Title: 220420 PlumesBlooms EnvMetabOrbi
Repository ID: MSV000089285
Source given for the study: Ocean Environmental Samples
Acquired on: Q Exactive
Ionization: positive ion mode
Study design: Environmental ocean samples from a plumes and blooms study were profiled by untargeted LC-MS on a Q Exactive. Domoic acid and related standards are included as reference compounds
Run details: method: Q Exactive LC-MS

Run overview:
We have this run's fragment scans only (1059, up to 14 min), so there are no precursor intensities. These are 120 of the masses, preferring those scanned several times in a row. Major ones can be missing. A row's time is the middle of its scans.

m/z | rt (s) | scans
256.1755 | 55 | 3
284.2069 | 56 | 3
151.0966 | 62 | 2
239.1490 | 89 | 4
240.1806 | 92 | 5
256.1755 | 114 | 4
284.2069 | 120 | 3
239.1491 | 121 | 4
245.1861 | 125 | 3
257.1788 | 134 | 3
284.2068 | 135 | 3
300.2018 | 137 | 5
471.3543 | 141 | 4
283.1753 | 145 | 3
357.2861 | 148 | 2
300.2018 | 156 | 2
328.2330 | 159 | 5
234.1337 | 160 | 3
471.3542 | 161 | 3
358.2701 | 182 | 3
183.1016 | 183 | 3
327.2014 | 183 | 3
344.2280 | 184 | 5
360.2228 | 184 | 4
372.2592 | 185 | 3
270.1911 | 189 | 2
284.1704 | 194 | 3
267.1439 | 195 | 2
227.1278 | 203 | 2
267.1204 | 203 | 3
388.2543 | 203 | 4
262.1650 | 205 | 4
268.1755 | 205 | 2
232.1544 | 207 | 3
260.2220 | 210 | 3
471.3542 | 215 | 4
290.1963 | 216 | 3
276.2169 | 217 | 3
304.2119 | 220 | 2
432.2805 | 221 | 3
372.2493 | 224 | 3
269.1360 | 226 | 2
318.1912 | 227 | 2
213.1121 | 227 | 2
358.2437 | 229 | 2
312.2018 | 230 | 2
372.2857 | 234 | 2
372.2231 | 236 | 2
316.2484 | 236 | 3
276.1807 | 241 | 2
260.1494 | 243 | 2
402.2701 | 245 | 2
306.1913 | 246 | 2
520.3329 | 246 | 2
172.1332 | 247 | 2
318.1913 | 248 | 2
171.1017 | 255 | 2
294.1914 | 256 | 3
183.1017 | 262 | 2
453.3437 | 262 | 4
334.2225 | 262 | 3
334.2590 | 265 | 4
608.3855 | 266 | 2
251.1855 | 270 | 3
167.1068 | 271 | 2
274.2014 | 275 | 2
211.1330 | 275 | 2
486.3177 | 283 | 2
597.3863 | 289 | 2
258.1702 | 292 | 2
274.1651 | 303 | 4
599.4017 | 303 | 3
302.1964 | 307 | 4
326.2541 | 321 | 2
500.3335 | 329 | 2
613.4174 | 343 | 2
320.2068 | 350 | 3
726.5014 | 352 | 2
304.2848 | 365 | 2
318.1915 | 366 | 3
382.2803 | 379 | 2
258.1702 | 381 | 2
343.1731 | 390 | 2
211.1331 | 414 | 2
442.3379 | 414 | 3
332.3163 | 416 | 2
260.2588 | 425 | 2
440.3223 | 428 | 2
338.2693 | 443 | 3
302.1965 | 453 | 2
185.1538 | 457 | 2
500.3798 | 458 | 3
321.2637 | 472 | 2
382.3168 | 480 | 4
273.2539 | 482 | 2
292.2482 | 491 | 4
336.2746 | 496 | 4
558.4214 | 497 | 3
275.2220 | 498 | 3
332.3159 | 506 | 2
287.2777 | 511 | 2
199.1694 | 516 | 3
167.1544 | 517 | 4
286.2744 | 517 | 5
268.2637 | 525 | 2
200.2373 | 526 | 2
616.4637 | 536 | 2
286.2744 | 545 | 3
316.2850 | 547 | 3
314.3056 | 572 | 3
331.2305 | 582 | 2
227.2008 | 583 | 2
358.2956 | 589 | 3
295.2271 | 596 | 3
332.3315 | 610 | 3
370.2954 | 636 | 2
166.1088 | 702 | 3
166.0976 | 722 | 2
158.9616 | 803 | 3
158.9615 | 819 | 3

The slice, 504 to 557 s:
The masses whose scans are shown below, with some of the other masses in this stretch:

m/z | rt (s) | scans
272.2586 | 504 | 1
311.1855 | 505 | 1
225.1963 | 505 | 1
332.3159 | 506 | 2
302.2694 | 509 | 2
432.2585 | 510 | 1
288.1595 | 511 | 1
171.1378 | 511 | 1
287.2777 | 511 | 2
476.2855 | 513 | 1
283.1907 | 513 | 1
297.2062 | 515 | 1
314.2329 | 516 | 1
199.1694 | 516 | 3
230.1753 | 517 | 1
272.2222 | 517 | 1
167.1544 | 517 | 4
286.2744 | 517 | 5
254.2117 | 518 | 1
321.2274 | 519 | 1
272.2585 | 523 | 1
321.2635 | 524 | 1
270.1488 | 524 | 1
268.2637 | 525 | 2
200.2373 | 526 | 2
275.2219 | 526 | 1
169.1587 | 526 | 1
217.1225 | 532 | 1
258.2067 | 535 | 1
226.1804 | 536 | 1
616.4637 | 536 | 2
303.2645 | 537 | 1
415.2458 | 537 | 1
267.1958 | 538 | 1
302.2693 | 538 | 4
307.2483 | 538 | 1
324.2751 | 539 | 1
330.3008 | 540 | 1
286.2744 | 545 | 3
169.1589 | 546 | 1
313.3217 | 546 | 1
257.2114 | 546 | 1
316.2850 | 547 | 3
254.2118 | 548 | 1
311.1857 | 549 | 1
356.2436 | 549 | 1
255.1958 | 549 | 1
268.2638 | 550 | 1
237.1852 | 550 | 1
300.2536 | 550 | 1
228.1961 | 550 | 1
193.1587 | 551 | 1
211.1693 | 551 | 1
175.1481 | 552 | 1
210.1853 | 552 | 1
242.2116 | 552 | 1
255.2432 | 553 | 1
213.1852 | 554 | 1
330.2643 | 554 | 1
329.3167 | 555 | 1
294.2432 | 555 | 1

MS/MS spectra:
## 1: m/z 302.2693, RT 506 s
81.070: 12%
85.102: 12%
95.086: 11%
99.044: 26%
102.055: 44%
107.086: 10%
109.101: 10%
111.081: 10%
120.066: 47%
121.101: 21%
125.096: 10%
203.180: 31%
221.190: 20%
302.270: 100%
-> [M+H]+ of C17H35NO3; probably CCCCCCCCCCCCCNC(C(=O)O)C(C)O or a near isomer. This scan alone may not settle the call.
Candidates for C17H35NO3 [M+H]+, with the chance of each: CCCCCCCCCCCCCNC(C(=O)O)C(C)O: 0.27 | other: 0.73
Peak assignments: m/z 81.070 C6H9+ | m/z 85.102 C6H13+ | m/z 95.086 C7H11+ | m/z 99.044 C5H7O2+ | m/z 102.055 C4H8NO2+ | m/z 107.086 C8H11+ | m/z 109.101 C8H13+ | m/z 111.081 C7H11O+ | m/z 120.066 C4H10NO3+ (loss of C13H26) | m/z 121.101 C9H13+ | m/z 125.096 C8H13O+ | m/z 203.180 C15H23+ | m/z 221.190 C15H25O+ | m/z 302.270 C17H36NO3+ (precursor)

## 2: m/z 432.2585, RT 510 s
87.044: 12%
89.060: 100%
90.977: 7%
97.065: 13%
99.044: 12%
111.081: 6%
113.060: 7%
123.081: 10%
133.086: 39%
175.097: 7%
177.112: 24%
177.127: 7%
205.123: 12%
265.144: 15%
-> Tentative composition C21H38NO8+. This scan alone may not settle the call.
Peak assignments: m/z 87.044 C4H7O2+ | m/z 89.060 C4H9O2+ | m/z 97.065 C6H9O+ | m/z 99.044 C5H7O2+ | m/z 111.081 C7H11O+ | m/z 113.060 C6H9O2+ | m/z 123.081 C8H11O+ | m/z 133.086 C6H13O3+ | m/z 175.097 C8H15O4+ | m/z 177.112 C8H17O4+ | m/z 177.127 C12H17O+ | m/z 205.123 C13H17O2+

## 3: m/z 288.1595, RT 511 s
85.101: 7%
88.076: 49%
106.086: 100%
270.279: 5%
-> The ion is C17H22NO3+.
Peak assignments: m/z 85.101 C6H13+ | m/z 88.076 C4H10NO+ | m/z 106.086 C4H12NO2+ (loss of C13H10O)

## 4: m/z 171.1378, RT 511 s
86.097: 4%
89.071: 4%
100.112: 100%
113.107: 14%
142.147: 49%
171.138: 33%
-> C10H19O2+; most likely C10H18O2 as [M+H]+. No structure assigned. Much of the strong signal is not assigned to this ion.

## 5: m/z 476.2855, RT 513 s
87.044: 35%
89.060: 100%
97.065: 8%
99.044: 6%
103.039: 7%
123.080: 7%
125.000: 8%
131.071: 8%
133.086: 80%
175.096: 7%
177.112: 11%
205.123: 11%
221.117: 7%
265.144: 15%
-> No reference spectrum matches. Formula: undetermined. Low-mass fragments fit 133.086 C6H13O3+, 131.071 C6H11O3+, 123.080 C8H11O+, 103.039 C4H7O3+, 99.044 C5H7O2+, 97.065 C6H9O+, 89.060 C4H9O2+, 87.044 C4H7O2+.

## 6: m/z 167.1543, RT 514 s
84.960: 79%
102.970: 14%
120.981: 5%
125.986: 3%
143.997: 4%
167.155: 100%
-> Tentative composition C10H19N2+. The call may need more than this one scan.

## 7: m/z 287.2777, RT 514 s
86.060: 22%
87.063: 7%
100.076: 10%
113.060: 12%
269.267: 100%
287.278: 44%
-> Tentative composition C17H36NO2+. The selected precursor is its M+1 isotope peak.

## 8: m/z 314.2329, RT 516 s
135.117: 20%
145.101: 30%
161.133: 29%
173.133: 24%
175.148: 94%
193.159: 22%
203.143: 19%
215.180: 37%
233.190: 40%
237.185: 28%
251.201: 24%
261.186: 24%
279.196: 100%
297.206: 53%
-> C17H32NO4+; most likely C17H28O4 as [M+NH4]+. No structure assigned.
Peak assignments: m/z 135.117 C10H15+ (loss of C7H17NO4) | m/z 145.101 C11H13+ | m/z 161.133 C12H17+ | m/z 193.159 C13H21O+ (loss of C4H11NO3) | m/z 203.143 C14H19O+ | m/z 215.180 C16H23+ | m/z 233.190 C16H25O+ | m/z 237.185 C15H25O2+ (loss of C2H7NO2) | m/z 251.201 C16H27O2+ (loss of CH5NO2) | m/z 261.186 C17H25O2+ (loss of 2 H2O + NH3) | m/z 279.196 C17H27O3+ (loss of H2O + NH3) | m/z 297.206 C17H29O4+ (loss of NH3)

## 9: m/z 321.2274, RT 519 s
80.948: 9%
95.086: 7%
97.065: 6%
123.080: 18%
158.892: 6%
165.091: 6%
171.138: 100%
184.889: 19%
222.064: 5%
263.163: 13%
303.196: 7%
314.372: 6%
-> C16H33O6+; most likely C16H32O6 as [M+H]+. No structure assigned. Class: Fatty Acyls.
Candidates for C16H32O6 [M+H]+, with the chance of each: 2-[2-[2-(2-hydroxyethoxy)ethoxy]ethoxy]ethyl octanoate, CCCCCCCC(=O)OCCOCCOCCOCCO: 0.24 | other: 0.76
Peak assignments: m/z 95.086 C7H11+ | m/z 97.065 C6H9O+ | m/z 123.080 C8H11O+ | m/z 165.091 C10H13O2+ | m/z 171.138 C10H19O2+ (loss of C6H14O4)

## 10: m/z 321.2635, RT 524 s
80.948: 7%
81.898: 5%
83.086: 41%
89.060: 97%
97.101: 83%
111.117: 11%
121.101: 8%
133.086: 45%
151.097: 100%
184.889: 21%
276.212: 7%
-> C17H37O5+; most likely C17H36O5 as [M+H]+. No structure assigned. Class: Organooxygen compounds.
Candidates for C17H36O5 [M+H]+, with the chance of each: 11-[2-[2-(2-hydroxyethoxy)ethoxy]ethoxy]undecan-1-ol, OCCCCCCCCCCCOCCOCCOCCO: 0.06 | 1-[2-[2-(2-hydroxyethoxy)ethoxy]ethoxy]undecan-2-ol, CCCCCCCCCC(O)COCCOCCOCCO: 0.05 | other: 0.89
Peak assignments: m/z 83.086 C6H11+ | m/z 97.101 C7H13+ | m/z 111.117 C8H15+ | m/z 121.101 C9H13+ | m/z 151.097 C6H15O4+ (loss of C11H22O)

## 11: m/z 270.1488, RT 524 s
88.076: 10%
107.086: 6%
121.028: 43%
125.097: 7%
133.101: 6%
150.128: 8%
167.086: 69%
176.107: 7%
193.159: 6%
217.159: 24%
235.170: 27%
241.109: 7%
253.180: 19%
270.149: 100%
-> Tentative composition C17H20NO2+.
Peak assignments: m/z 88.076 C4H10NO+ (loss of C13H10O) | m/z 107.086 C8H11+ (loss of C9H9NO2) | m/z 121.028 C7H5O2+ (loss of C10H15N) | m/z 125.097 C8H13O+ (loss of C9H7NO) | m/z 133.101 C10H13+ (loss of C7H7NO2) | m/z 150.128 C10H16N+ (loss of C7H4O2) | m/z 167.086 C13H11+ (loss of C4H9NO2) | m/z 176.107 C11H14NO+ (loss of C6H6O) | m/z 241.109 C15H15NO2+• | m/z 270.149 C17H20NO2+ (precursor)

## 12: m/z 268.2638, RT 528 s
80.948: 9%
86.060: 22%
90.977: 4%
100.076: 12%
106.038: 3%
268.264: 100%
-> C17H34NO+; most likely C17H33NO as [M+H]+. No structure assigned.
Peak assignments: m/z 86.060 C4H8NO+ (loss of C13H26) | m/z 100.076 C5H10NO+ (loss of C12H24) | m/z 268.264 C17H34NO+ (precursor)

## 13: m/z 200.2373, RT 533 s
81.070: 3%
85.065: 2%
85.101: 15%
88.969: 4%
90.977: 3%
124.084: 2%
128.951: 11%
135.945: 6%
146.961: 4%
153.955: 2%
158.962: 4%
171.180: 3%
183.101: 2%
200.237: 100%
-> The ion is C13H30N+.

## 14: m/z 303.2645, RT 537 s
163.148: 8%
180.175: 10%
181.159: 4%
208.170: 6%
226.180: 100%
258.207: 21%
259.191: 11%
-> Tentative composition C16H35N2O3+.
Peak assignments: m/z 163.148 C12H19+ | m/z 208.170 C13H22NO+ | m/z 226.180 C13H24NO2+ | m/z 258.207 C14H28NO3+ (loss of C2H7N)

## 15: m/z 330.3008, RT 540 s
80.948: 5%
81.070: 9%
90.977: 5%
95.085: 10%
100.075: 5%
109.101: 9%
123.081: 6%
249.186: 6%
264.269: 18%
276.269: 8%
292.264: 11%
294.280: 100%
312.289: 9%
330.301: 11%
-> C19H40NO3+; most likely C19H39NO3 as [M+H]+. No structure assigned.
Candidates for C19H39NO3 [M+H]+, with the chance of each: Penaresidin A, CCC(C)C(O)CCCCCCCCCCC1NC(CO)C1O: 0.05 | CCC(C)CC(O)CCCCCCCCCC1NC(CO)C1O: 0.03 | other: 0.92
Peak assignments: m/z 81.070 C6H9+ | m/z 95.085 C7H11+ | m/z 100.075 C5H10NO+ | m/z 109.101 C8H13+ | m/z 123.081 C8H11O+ | m/z 264.269 C18H34N+ | m/z 276.269 C19H34N+ (loss of 3 H2O) | m/z 294.280 C19H36NO+ (loss of 2 H2O) | m/z 312.289 C19H38NO2+ (loss of H2O) | m/z 330.301 C19H40NO3+ (precursor)

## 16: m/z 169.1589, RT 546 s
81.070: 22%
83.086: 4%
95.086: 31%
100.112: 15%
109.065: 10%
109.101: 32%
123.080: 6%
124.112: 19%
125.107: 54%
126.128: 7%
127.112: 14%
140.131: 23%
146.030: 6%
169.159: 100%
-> C11H21O+; most likely C11H20O as [M+H]+. No structure assigned.

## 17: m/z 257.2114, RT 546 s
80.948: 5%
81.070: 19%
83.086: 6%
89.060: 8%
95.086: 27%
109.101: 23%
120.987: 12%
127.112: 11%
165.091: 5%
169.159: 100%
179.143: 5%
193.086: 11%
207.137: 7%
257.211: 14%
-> The ion is C15H29O3+.
Peak assignments: m/z 81.070 C6H9+ (loss of C9H20O3) | m/z 83.086 C6H11+ (loss of C9H18O3) | m/z 95.086 C7H11+ (loss of C8H18O3) | m/z 109.101 C8H13+ (loss of C7H16O3) | m/z 127.112 C8H15O+ (loss of C7H14O2) | m/z 169.159 C11H21O+ (loss of C4H8O2) | m/z 179.143 C12H19O+ | m/z 257.211 C15H29O3+ (precursor)

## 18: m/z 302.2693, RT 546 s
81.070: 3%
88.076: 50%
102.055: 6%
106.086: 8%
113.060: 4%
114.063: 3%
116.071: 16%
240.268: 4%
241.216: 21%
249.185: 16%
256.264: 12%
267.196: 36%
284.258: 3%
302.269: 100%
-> Tentatively CCCCCCCCCCCCCNC(C(=O)O)C(C)O or a related isomer (C17H35NO3, [M+H]+).
Candidates for C17H35NO3 [M+H]+, with the chance of each: CCCCCCCCCCCCCNC(C(=O)O)C(C)O: 0.50 | N,N-bis(2-hydroxyethyl)tridecanamide, CCCCCCCCCCCCC(=O)N(CCO)CCO: 0.22 | 3-hydroxy-2-(tetradecylamino)propanoic acid, CCCCCCCCCCCCCCNC(CO)C(=O)O: 0.03 | other: 0.25
Peak assignments: m/z 81.070 C6H9+ | m/z 88.076 C4H10NO+ | m/z 102.055 C4H8NO2+ | m/z 106.086 C4H12NO2+ (loss of C13H24O) | m/z 113.060 C6H9O2+ | m/z 116.071 C5H10NO2+ (loss of C12H26O) | m/z 240.268 C16H34N+ (loss of CH2O3) | m/z 241.216 C15H29O2+ (loss of C2H7NO) | m/z 256.264 C16H34NO+ (loss of CH2O2) | m/z 284.258 C17H34NO2+ (loss of H2O) | m/z 302.269 C17H36NO3+ (precursor)

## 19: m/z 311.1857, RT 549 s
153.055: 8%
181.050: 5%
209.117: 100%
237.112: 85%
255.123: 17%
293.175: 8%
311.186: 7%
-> Tentative composition C17H27O5+.
Peak assignments: m/z 153.055 C8H9O3+ (loss of C9H18O2) | m/z 181.050 C9H9O4+ (loss of C8H18O) | m/z 209.117 C12H17O3+ (loss of C5H10O2) | m/z 237.112 C13H17O4+ (loss of C4H10O) | m/z 255.123 C13H19O5+ (loss of C4H8) | m/z 293.175 C17H25O4+ (loss of H2O) | m/z 311.186 C17H27O5+ (precursor)

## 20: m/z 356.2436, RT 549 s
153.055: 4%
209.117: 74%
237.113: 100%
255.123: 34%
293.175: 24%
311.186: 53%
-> C19H34NO5+; most likely C19H30O5 as [M+NH4]+. No structure assigned.
Peak assignments: m/z 153.055 C8H9O3+ | m/z 209.117 C12H17O3+ (loss of C7H17NO2) | m/z 255.123 C13H19O5+ (loss of C6H15N) | m/z 293.175 C17H25O4+ | m/z 311.186 C17H27O5+ (loss of C2H7N)

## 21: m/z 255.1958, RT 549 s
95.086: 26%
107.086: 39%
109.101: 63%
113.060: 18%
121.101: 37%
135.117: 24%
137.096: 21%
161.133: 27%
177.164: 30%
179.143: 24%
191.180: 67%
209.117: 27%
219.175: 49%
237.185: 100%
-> The ion is C15H27O3+.
Peak assignments: m/z 95.086 C7H11+ (loss of C8H16O3) | m/z 107.086 C8H11+ (loss of C7H16O3) | m/z 109.101 C8H13+ (loss of C7H14O3) | m/z 113.060 C6H9O2+ (loss of C9H18O) | m/z 121.101 C9H13+ (loss of C6H14O3) | m/z 135.117 C10H15+ (loss of C5H12O3) | m/z 137.096 C9H13O+ (loss of C6H14O2) | m/z 161.133 C12H17+ | m/z 177.164 C13H21+ (loss of C2H6O3) | m/z 179.143 C12H19O+ (loss of C3H8O2) | m/z 191.180 C14H23+ (loss of CH2O2 + H2O) | m/z 219.175 C15H23O+ (loss of 2 H2O) | m/z 237.185 C15H25O2+ (loss of H2O)

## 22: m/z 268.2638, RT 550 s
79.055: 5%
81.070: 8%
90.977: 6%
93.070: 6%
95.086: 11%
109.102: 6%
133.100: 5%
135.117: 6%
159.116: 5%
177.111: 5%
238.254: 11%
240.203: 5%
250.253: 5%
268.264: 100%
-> The ion is C17H34NO+.
Peak assignments: m/z 79.055 C6H7+ | m/z 81.070 C6H9+ (loss of C11H25NO) | m/z 93.070 C7H9+ | m/z 95.086 C7H11+ (loss of C10H23NO) | m/z 109.102 C8H13+ (loss of C9H21NO) | m/z 133.100 C10H13+ | m/z 135.117 C10H15+ | m/z 238.254 C16H32N+ (loss of CH2O) | m/z 250.253 C17H32N+ (loss of H2O) | m/z 268.264 C17H34NO+ (precursor)

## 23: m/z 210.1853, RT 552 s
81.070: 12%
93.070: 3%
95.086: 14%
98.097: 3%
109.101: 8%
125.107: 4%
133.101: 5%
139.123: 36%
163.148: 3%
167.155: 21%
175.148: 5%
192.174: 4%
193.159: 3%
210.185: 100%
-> Tentative composition C13H24NO+.

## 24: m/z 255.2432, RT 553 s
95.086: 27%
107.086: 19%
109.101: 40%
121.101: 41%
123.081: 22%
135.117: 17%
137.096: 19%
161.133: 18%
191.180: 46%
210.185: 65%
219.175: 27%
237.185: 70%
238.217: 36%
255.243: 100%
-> Tentative composition C15H31N2O+. The call may need more than this one scan.
Peak assignments: m/z 95.086 C7H11+ (loss of C8H20N2O) | m/z 107.086 C8H11+ | m/z 109.101 C8H13+ (loss of C7H18N2O) | m/z 121.101 C9H13+ | m/z 123.081 C8H11O+ | m/z 135.117 C10H15+ | m/z 137.096 C9H13O+ | m/z 191.180 C14H23+ | m/z 210.185 C13H24NO+ (loss of C2H7N) | m/z 238.217 C15H28NO+ (loss of NH3) | m/z 255.243 C15H31N2O+ (precursor)

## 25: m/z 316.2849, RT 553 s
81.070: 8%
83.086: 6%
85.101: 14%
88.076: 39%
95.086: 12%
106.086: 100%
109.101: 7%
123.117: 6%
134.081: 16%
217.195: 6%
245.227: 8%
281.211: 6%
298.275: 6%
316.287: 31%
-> The ion is C18H38NO3+.
Peak assignments: m/z 81.070 C6H9+ | m/z 83.086 C6H11+ | m/z 85.101 C6H13+ | m/z 95.086 C7H11+ | m/z 109.101 C8H13+ | m/z 123.117 C9H15+ | m/z 217.195 C16H25+ | m/z 245.227 C18H29+ | m/z 298.275 C18H36NO2+ (loss of H2O) | m/z 316.287 C18H38NO3+ (precursor)

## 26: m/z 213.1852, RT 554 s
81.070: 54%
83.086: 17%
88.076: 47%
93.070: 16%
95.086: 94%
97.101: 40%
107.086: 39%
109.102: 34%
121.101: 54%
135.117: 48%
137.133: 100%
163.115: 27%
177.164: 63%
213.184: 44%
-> C13H25O2+; most likely C13H24O2 as [M+H]+. No structure assigned.
Peak assignments: m/z 81.070 C6H9+ (loss of C7H16O2) | m/z 83.086 C6H11+ (loss of C7H14O2) | m/z 93.070 C7H9+ | m/z 95.086 C7H11+ (loss of C6H14O2) | m/z 97.101 C7H13+ (loss of C6H12O2) | m/z 107.086 C8H11+ | m/z 109.102 C8H13+ (loss of C5H12O2) | m/z 135.117 C10H15+ | m/z 137.133 C10H17+ (loss of C3H8O2) | m/z 177.164 C13H21+ (loss of 2 H2O) | m/z 213.184 C13H25O2+ (precursor)

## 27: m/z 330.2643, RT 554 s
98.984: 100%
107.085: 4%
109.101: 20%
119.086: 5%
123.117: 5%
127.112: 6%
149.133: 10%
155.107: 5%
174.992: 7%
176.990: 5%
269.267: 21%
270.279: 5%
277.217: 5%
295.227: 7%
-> C18H36NO4+; most likely C18H32O4 as [M+NH4]+. No structure assigned. Much of the strong signal is not assigned to this ion.

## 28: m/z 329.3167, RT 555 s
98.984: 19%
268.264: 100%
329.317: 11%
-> Tentatively N,N-dimethyl-3-(tetradecanoylamino)propan-1-amine oxide, CCCCCCCCCCCCCC(=O)NCCC[N+](C)(C)[O-] or a related isomer (C19H40N2O2, [M+H]+). Class: Fatty Acyls.
Peak assignments: m/z 268.264 C17H34NO+ (loss of C2H7NO) | m/z 329.317 C19H41N2O2+ (precursor)

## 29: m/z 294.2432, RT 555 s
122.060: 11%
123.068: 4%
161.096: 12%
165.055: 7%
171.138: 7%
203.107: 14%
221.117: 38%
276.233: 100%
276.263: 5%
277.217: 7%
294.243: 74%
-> The ion is C18H32NO2+.
Peak assignments: m/z 122.060 C7H8NO+ (loss of C11H24O) | m/z 161.096 C11H13O+ | m/z 171.138 C10H19O2+ (loss of C8H13N) | m/z 276.233 C18H30NO+ (loss of H2O) | m/z 277.217 C18H29O2+ (loss of NH3) | m/z 294.243 C18H32NO2+ (precursor)

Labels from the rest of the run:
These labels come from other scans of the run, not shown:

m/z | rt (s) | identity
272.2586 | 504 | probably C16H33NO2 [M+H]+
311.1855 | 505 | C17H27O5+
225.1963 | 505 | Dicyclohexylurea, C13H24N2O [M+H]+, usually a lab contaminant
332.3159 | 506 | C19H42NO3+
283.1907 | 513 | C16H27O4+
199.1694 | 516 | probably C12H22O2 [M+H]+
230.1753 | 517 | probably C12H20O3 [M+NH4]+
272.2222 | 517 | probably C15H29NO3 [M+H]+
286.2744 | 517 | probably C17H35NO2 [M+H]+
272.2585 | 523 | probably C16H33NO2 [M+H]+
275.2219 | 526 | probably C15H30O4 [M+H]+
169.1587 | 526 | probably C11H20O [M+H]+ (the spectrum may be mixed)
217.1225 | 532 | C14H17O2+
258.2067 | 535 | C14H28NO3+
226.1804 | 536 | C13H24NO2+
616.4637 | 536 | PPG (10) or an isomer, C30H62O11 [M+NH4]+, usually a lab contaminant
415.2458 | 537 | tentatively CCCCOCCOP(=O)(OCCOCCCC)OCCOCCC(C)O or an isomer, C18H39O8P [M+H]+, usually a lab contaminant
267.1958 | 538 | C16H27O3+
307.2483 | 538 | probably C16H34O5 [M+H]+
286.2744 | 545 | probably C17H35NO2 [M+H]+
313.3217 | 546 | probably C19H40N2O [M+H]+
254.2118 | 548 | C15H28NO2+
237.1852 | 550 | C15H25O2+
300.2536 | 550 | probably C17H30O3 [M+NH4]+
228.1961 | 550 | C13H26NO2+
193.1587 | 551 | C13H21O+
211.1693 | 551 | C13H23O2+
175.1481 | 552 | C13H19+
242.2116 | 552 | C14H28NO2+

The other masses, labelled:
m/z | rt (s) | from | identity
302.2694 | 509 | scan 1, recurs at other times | likely CCCCCCCCCCCCCNC(C(=O)O)C(C)O or an isomer, C17H35NO3 [M+H]+ (perhaps background, or a peak's tail)
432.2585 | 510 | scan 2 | tentatively C21H38NO8+
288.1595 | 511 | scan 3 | C17H22NO3+
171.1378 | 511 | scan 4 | probably C10H18O2 [M+H]+ (the spectrum may be mixed)
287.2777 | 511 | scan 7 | perhaps an isotope peak of C17H36NO2+
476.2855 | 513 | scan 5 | unlabelled
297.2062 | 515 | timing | probably [M+H]+ of the molecule that gives 314.2329 (C17H28O4)
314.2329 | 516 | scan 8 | probably C17H28O4 [M+NH4]+
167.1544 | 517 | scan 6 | tentatively C10H19N2+
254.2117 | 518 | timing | probably [M+H-H2O]+ of the molecule that gives 272.2222 (C15H29NO3)
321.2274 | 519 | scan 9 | probably C16H32O6 [M+H]+
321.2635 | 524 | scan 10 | probably C17H36O5 [M+H]+
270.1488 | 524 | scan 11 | tentatively C17H20NO2+
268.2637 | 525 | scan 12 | probably C17H33NO [M+H]+
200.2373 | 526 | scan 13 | probably C13H30N+
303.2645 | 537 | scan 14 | tentatively C16H35N2O3+
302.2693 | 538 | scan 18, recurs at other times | tentatively CCCCCCCCCCCCCNC(C(=O)O)C(C)O or an isomer, C17H35NO3 [M+H]+ (perhaps background, or a peak's tail)
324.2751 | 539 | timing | probably [M+NH4]+ of the molecule that gives 307.2483 (C16H34O5)
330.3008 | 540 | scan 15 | probably C19H39NO3 [M+H]+
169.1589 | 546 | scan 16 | probably C11H20O [M+H]+
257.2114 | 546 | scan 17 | C15H29O3+
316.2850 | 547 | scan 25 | C18H38NO3+
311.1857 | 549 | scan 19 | tentatively C17H27O5+
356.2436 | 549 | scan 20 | probably C19H30O5 [M+NH4]+
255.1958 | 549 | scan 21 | C15H27O3+
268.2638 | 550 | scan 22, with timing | probably [M+H-H2O]+ of the molecule that gives 286.2744 (C17H35NO2)
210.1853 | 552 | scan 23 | tentatively C13H24NO+
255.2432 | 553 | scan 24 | tentatively C15H31N2O+
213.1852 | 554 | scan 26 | probably C13H24O2 [M+H]+
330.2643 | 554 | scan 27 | probably C18H32O4 [M+NH4]+ (the spectrum may be mixed)
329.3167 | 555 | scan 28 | tentatively N,N-dimethyl-3-(tetradecanoylamino)propan-1-amine oxide or an isomer, C19H40N2O2 [M+H]+, usually a lab contaminant
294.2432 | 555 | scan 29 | C18H32NO2+

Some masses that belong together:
- At 516 s, 2 masses probably come from one molecule, C17H28O4: 314.2329 [M+NH4]+ and 297.2062 [M+H]+.
- At 517 s, 2 masses probably come from one molecule, C15H29NO3: 272.2222 [M+H]+ and 254.2117 [M+H-H2O]+.
- At 538 s, 2 masses probably come from one molecule, C16H34O5: 307.2483 [M+H]+ and 324.2751 [M+NH4]+.
- At 545 s, 2 masses probably come from one molecule, C17H35NO2: 286.2744 [M+H]+ and 268.2638 [M+H-H2O]+.